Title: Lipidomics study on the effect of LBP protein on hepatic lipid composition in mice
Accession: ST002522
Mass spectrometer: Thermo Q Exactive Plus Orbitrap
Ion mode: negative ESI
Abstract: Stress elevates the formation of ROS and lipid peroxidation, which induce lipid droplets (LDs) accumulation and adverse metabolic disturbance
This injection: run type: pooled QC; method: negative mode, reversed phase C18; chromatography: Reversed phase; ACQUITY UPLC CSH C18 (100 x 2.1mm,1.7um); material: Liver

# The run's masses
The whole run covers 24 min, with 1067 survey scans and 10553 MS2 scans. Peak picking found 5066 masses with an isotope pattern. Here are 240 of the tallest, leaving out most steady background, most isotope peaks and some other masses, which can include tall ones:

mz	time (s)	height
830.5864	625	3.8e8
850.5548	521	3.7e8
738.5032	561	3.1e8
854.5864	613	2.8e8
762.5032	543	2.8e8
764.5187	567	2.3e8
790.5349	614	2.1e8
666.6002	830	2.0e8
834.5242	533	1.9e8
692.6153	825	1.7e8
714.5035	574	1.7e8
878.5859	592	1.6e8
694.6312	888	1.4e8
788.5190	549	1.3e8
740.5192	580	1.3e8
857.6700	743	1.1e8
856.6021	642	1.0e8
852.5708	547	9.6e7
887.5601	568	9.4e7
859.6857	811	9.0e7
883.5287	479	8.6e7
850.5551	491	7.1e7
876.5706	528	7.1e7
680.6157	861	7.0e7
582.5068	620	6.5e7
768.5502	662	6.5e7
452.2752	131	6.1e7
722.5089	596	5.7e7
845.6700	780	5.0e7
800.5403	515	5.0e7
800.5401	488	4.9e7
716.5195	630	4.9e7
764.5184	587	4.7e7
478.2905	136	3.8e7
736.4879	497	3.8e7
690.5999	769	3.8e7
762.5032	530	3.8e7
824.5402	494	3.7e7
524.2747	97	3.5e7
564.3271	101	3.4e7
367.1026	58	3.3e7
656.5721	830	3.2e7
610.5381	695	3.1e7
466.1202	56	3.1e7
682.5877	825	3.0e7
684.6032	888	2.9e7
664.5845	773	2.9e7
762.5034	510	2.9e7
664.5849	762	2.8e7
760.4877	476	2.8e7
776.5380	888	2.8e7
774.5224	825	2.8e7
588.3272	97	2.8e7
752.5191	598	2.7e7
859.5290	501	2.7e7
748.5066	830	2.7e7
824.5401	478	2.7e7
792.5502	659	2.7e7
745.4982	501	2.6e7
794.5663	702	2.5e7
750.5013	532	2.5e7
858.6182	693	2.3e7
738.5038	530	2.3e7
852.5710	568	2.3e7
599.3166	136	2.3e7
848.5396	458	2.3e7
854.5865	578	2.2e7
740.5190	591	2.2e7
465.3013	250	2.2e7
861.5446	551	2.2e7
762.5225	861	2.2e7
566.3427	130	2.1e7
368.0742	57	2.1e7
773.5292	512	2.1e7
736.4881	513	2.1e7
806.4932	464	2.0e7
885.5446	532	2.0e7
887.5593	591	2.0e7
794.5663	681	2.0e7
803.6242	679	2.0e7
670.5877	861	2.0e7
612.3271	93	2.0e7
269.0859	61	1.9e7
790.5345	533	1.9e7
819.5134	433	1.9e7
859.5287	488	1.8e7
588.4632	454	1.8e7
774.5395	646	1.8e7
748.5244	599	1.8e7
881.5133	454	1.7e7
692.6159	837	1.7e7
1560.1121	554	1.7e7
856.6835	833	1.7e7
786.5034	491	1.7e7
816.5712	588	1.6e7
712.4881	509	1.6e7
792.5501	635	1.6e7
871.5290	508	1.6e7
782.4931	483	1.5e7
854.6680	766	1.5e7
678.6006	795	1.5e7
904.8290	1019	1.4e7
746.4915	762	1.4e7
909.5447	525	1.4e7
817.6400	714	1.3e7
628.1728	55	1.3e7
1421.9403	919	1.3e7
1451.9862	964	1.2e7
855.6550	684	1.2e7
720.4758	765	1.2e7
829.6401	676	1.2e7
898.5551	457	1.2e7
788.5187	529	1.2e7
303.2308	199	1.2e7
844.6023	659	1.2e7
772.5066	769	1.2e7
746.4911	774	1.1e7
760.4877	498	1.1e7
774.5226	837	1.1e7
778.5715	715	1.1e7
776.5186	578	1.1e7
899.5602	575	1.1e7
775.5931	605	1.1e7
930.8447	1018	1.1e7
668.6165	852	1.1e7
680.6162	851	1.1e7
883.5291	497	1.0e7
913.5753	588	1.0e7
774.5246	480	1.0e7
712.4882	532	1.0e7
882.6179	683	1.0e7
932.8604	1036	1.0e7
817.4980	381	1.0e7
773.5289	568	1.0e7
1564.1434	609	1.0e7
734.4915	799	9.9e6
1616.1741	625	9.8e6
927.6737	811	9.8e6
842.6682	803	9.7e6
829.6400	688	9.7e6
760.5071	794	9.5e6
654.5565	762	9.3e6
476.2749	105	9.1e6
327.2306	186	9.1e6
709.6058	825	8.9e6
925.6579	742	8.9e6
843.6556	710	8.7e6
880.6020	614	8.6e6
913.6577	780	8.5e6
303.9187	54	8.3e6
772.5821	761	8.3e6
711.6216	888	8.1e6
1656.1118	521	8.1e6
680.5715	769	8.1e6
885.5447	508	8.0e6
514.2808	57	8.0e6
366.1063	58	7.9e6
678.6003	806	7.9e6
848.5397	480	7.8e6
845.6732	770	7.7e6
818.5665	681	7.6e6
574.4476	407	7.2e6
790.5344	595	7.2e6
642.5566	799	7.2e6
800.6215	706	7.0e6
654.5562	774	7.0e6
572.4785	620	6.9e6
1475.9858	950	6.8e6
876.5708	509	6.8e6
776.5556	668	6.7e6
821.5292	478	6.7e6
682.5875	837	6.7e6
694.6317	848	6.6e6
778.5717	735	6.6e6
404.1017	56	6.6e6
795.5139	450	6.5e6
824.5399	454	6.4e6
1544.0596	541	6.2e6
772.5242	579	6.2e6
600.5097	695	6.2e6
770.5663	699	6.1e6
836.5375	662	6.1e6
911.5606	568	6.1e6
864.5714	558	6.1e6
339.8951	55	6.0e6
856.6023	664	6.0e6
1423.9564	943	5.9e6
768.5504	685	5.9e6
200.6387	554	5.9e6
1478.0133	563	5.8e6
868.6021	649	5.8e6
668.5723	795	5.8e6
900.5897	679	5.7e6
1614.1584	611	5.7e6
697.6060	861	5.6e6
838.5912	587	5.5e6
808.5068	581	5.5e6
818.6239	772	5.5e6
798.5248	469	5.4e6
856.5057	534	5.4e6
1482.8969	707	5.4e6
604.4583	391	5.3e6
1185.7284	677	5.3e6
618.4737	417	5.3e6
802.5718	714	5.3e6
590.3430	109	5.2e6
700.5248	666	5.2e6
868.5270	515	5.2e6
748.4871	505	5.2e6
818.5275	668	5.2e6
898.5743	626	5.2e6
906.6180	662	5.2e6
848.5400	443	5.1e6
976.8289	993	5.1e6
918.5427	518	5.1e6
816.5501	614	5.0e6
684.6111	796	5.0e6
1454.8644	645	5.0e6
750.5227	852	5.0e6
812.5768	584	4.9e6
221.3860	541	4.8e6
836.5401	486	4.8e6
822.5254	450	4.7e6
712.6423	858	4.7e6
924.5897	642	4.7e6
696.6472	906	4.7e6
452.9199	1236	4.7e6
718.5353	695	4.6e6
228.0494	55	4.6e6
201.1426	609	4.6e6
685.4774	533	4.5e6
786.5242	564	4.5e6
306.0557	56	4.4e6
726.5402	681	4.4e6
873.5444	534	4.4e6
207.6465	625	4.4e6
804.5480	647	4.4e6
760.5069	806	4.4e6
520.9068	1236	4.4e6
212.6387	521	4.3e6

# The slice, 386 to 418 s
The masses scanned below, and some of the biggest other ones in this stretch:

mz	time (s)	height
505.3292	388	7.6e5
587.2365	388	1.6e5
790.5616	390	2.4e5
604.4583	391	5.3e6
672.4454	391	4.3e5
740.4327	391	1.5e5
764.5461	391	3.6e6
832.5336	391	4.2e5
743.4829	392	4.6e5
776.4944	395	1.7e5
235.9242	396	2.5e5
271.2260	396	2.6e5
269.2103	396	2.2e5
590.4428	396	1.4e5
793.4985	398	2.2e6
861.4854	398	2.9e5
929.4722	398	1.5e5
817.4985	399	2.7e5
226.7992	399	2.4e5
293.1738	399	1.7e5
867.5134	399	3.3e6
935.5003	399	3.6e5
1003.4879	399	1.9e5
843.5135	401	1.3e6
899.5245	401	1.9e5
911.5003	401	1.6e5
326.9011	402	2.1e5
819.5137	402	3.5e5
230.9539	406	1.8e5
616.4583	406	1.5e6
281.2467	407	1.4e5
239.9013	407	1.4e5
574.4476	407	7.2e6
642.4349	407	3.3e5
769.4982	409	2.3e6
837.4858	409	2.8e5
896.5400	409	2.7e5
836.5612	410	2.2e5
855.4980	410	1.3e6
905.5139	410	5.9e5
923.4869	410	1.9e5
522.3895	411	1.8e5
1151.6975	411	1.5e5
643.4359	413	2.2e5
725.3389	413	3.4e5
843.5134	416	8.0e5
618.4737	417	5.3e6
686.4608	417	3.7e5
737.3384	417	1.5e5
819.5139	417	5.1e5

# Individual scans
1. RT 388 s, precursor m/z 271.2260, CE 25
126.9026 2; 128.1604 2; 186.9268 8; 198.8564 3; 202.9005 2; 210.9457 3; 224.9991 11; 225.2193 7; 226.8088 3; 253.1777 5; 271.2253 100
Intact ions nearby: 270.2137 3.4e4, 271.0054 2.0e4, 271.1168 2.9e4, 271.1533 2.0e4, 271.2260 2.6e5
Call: Ion formula probably C16H31O3-.

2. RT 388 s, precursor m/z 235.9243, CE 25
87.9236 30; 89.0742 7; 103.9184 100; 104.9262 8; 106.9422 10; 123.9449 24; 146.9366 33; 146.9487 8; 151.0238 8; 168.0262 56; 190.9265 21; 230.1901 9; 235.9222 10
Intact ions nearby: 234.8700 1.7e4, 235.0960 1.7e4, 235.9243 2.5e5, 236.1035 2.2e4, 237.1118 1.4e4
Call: Reads as inorganic or metal-containing ion.

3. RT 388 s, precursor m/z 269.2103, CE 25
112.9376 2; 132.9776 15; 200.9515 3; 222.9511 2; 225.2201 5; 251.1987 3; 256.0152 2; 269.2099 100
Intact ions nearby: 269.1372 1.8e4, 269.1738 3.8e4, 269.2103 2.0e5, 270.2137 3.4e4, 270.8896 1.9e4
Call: Ion formula C16H29O3-; adduct and structure open. This scan alone may not settle the call.

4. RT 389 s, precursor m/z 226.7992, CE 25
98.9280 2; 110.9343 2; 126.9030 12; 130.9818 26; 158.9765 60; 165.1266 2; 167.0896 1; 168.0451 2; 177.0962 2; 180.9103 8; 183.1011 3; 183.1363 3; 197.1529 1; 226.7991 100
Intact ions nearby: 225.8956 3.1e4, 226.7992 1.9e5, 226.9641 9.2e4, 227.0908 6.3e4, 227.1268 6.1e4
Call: Reads as inorganic or metal-containing ion. The spectrum may be mixed.

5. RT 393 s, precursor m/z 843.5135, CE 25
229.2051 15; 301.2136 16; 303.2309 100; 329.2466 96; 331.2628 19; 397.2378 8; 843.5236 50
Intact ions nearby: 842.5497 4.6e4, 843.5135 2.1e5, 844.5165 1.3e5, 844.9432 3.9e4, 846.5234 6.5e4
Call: C48H76O10P-; most likely C48H77O10P as [M-H]-. No structure assigned.
Peak formulas, by exact mass: 303.2309 C20H31O2-; 329.2466 C22H33O2-; 331.2628 C22H35O2-

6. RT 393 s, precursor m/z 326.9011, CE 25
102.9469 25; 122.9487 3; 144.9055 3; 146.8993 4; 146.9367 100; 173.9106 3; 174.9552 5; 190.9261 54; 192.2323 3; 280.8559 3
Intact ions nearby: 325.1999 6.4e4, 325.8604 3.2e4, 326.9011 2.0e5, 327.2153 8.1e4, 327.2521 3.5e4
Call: Reads as inorganic or metal-containing ion.

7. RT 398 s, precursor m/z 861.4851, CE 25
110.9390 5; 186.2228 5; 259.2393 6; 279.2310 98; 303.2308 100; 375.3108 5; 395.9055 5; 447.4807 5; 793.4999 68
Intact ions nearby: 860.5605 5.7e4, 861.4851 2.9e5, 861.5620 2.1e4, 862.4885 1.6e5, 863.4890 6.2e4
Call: Ion formula probably C45H75NaO12P-.
Peak formulas, by exact mass: 279.2310 C18H31O2-; 303.2308 C20H31O2-

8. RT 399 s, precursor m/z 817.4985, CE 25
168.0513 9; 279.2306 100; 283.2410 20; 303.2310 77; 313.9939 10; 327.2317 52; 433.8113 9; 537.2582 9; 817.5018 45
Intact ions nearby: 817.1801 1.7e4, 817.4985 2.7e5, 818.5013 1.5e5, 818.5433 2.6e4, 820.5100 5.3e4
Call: Ion formula C46H74O10P-; adduct and structure open. Likely class: Glycerophospholipids.
Peak formulas, by exact mass: 279.2306 C18H31O2-; 283.2410 C21H31-; 303.2310 C20H31O2-; 537.2582 C28H42O8P-; 817.5018 C46H74O10P- precursor

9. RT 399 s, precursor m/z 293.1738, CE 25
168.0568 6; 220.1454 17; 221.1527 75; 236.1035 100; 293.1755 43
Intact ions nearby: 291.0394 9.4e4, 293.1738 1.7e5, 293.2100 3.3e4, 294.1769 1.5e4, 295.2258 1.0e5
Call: C17H25O4-; most likely C17H26O4 as [M-H]-. No structure assigned.
Possible structures for C17H26O4 [M-H]- (probability): CC(C)(C)C1=CC(O)(CCC(=O)O)C=C(C(C)(C)C)C1=O: 37%; CCOC(=O)C1=CC(O)(C(C)(C)C)C(=O)C(C(C)(C)C)=C1: 4%; (3,5-ditert-butyl-4-hydroxyphenyl) 3-hydroxypropanoate, CC(C)(C)c1cc(OC(=O)CCO)cc(C(C)(C)C)c1O: 4%; other: 55%
Peak formulas, by exact mass: 220.1454 C14H20O2-•; 221.1527 C14H21O2- (C3H4O2 lost); 236.1035 C13H16O4-•; 293.1755 C17H25O4- precursor

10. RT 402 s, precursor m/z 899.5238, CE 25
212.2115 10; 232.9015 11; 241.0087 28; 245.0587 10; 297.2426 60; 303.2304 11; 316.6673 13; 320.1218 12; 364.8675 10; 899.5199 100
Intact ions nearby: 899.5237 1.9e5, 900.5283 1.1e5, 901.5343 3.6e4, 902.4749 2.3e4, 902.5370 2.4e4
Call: Ion formula probably C47H80O14P-.

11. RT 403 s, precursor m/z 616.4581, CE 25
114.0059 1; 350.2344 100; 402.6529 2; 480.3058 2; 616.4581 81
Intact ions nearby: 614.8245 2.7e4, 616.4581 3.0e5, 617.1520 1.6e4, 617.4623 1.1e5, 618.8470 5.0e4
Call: Ion formula probably C34H66NO6S-.
Possible structures for C34H67NO6S [M-H]- (probability): CC(C)CCCCCCCC=CCCC(O)CC(=O)NC(CS(=O)(=O)O)C(O)CCCCCCCCCCCC(C)C: 22%; CCCCCCC=CCCC(O)C(=O)NC(CS(=O)(=O)O)C(O)CCCCCCCCCCCCCCCCCCC: 5%; Flavocristamide A, CC(C)CCCCCCCCCC=CC(O)C(CS(=O)(=O)O)NC(=O)CC(O)CCCCCCCCCCCC(C)C: 5%; CCCCCCC=CC(O)C(CS(=O)(=O)O)NC(=O)C(O)CCCCCCCCCCCCCCCCCCCCC: 3%; CCCCCCCCCCCCCCCCC=CC(O)C(CS(=O)(=O)O)NC(=O)C(O)CCCCCCCCCCC: 3%; other: 62%
Peak formulas, by exact mass: 350.2344 C17H36NO4S-; 616.4581 C34H66NO6S- precursor

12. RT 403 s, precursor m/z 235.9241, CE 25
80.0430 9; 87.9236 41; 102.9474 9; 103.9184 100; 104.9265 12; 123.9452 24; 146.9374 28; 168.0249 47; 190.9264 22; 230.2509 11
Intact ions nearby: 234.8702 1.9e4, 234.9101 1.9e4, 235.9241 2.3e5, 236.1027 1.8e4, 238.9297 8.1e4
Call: Reads as inorganic or metal-containing ion.

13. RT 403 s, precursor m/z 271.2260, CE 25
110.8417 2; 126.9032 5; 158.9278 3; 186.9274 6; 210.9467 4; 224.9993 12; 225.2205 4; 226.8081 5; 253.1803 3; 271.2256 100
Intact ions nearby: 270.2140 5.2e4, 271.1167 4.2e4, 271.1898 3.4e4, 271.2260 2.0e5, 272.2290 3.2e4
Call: Ion formula probably C16H31O3-.

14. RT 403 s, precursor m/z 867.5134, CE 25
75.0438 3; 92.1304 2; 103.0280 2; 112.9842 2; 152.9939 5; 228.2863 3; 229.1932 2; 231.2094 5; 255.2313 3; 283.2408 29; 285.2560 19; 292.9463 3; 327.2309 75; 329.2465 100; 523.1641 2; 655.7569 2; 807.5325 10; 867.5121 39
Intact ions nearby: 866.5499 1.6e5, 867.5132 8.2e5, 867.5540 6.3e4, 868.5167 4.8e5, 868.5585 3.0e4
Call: Lipid: PG 22:5_22:6 (C50H77O10P, [M-H]-).
Peak formulas, by exact mass: 152.9939 C3H6O5P-; 231.2094 C17H27-; 283.2408 C21H31-; 285.2560 C21H33-; 327.2309 C22H31O2-; 329.2465 C22H33O2-; 867.5121 C50H76O10P- precursor

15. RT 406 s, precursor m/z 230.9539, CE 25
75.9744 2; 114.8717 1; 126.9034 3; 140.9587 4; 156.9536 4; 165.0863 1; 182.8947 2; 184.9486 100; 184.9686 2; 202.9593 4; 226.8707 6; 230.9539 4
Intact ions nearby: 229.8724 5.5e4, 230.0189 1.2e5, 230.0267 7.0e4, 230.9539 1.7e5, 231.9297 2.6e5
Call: Reads as inorganic or metal-containing ion.

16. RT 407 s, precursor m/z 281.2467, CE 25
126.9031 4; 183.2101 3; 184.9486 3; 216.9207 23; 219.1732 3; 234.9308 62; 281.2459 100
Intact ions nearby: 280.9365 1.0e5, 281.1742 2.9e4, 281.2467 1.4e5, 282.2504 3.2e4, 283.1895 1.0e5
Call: Reads as inorganic or metal-containing ion.

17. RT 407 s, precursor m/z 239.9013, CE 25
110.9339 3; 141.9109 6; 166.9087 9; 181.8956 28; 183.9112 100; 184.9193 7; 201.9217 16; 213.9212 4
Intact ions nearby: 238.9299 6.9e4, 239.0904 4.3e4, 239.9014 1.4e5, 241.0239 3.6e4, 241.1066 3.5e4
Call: Reads as inorganic or metal-containing ion.

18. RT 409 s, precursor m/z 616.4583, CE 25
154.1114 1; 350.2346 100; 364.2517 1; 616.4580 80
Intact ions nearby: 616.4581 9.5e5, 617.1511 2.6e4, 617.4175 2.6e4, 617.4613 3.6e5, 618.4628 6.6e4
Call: Ion formula probably C34H66NO6S-. This scan alone may not settle the call.
Possible structures for C34H67NO6S [M-H]- (probability): CC(C)CCCCCCCC=CCCC(O)CC(=O)NC(CS(=O)(=O)O)C(O)CCCCCCCCCCCC(C)C: 8%; CCCCCCCCCCCCCC=CC(O)C(CS(=O)(=O)O)NC(=O)C(O)CCCCCCCCCCCCCC: 3%; other: 89%
Peak formulas, by exact mass: 350.2346 C17H36NO4S-; 616.4580 C34H66NO6S- precursor

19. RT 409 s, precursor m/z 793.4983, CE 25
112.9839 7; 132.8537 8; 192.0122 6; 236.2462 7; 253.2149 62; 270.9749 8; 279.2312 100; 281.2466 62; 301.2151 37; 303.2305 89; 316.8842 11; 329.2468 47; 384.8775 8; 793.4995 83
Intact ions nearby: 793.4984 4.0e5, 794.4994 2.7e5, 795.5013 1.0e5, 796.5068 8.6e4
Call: C44H74O10P-; most likely C44H75O10P as [M-H]-. No structure assigned. Likely class: Glycerophospholipids.
Peak formulas, by exact mass: 253.2149 C16H29O2-; 279.2312 C18H31O2-; 281.2466 C18H33O2-; 301.2151 C20H29O2-; 303.2305 C20H31O2-; 329.2468 C22H33O2-; 793.4995 C44H74O10P- precursor

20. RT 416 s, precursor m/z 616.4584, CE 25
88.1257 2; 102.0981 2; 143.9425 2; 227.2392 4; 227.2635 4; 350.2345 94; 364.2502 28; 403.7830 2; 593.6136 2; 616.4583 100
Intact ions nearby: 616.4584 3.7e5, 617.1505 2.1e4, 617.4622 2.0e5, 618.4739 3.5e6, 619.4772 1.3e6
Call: Ion formula C34H66NO6S-; adduct and structure open. Likely class: Fatty Acyls.
Possible structures for C34H67NO6S [M-H]- (probability): CCCCCCCCCCCCCC=CC(O)C(CS(=O)(=O)O)NC(=O)C(O)CCCCCCCCCCCCCC: 11%; CCCCCCCCC=CCCCCC(O)C(=O)NC(CS(=O)(=O)O)C(O)CCCCCCCCCCCCCCC: 9%; Flavocristamide A, CC(C)CCCCCCCCCC=CC(O)C(CS(=O)(=O)O)NC(=O)CC(O)CCCCCCCCCCCC(C)C: 5%; CC(C)CCCCCCCC=CCCC(O)CC(=O)NC(CS(=O)(=O)O)C(O)CCCCCCCCCCCC(C)C: 5%; other: 70%
Peak formulas, by exact mass: 350.2345 C17H36NO4S-; 364.2502 C18H38NO4S-; 616.4583 C34H66NO6S- precursor

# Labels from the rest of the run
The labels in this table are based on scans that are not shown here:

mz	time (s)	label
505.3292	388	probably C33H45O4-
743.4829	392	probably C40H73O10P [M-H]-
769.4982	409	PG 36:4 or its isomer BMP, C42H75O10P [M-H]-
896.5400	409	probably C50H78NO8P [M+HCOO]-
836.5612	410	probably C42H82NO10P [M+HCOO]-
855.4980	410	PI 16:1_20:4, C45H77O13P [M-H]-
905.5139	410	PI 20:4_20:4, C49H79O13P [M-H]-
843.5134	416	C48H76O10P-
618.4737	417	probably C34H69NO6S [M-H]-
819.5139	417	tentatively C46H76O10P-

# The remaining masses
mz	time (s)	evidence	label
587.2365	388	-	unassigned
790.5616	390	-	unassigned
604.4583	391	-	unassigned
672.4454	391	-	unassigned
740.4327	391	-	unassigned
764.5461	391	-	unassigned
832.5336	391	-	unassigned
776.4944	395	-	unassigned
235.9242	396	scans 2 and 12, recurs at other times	probably an inorganic or metal-containing ion (perhaps background, or a peak's tail)
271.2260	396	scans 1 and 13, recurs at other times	tentatively C16H31O3- (perhaps background, or a peak's tail)
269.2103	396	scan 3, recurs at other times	probably C16H29O3- (perhaps background, or a peak's tail)
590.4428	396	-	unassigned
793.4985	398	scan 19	probably C44H75O10P [M-H]-
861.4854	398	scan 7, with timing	probably [M-H+HCOONa]- of the molecule that gives 793.4985 (C44H75O10P)
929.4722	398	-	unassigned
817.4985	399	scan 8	C46H74O10P-
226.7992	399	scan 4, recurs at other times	probably an inorganic or metal-containing ion (perhaps background, or a peak's tail)
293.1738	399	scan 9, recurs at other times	probably C17H26O4 [M-H]- (perhaps background, or a peak's tail)
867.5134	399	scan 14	PG 22:5_22:6 or its isomer BMP, C50H77O10P [M-H]-
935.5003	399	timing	probably [M-H+HCOONa]- of the molecule that gives 867.5134 (PG 22:5_22:6 or its isomer BMP)
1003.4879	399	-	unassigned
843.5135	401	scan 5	probably C48H77O10P [M-H]-
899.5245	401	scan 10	tentatively C47H80O14P-
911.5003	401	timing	probably [M-H+HCOONa]- of the molecule that gives 843.5135 (C48H77O10P)
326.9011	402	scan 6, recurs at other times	probably an inorganic or metal-containing ion (perhaps background, or a peak's tail)
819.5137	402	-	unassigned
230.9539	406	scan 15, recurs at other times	probably an inorganic or metal-containing ion (perhaps background, or a peak's tail)
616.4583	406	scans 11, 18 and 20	tentatively C34H66NO6S-
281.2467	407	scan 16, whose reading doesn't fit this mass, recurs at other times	unassigned (perhaps background, or a peak's tail)
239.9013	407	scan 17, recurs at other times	probably an inorganic or metal-containing ion (perhaps background, or a peak's tail)
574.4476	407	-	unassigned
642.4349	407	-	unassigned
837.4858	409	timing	probably [M-H+HCOONa]- of the molecule that gives 769.4982 (PG 36:4 or its isomer BMP)
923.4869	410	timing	probably [M-H+HCOONa]- of the molecule that gives 855.4980 (PI 16:1_20:4)
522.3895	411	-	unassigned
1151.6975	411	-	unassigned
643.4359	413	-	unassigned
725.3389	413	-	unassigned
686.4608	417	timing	probably [M-H+HCOONa]- of the molecule that gives 618.4737 (C34H69NO6S)
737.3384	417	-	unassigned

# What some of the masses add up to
- At 398 s, 2 masses probably come from one molecule, C44H75O10P: 793.4985 [M-H]- and 861.4854 [M-H+HCOONa]-.
- At 399 s, 2 masses probably come from one molecule, PG 22:5_22:6 or its isomer BMP (C50H77O10P): 867.5134 [M-H]- and 935.5003 [M-H+HCOONa]-.
- At 401 s, 2 masses probably come from one molecule, C48H77O10P: 843.5135 [M-H]- and 911.5003 [M-H+HCOONa]-.
- At 409 s, 2 masses probably come from one molecule, PG 36:4 or its isomer BMP (C42H75O10P): 769.4982 [M-H]- and 837.4858 [M-H+HCOONa]-.
- At 410 s, 2 masses probably come from one molecule, PI 16:1_20:4 (C45H77O13P): 855.4980 [M-H]- and 923.4869 [M-H+HCOONa]-.
- At 417 s, 2 masses probably come from one molecule, C34H69NO6S: 618.4737 [M-H]- and 686.4608 [M-H+HCOONa]-.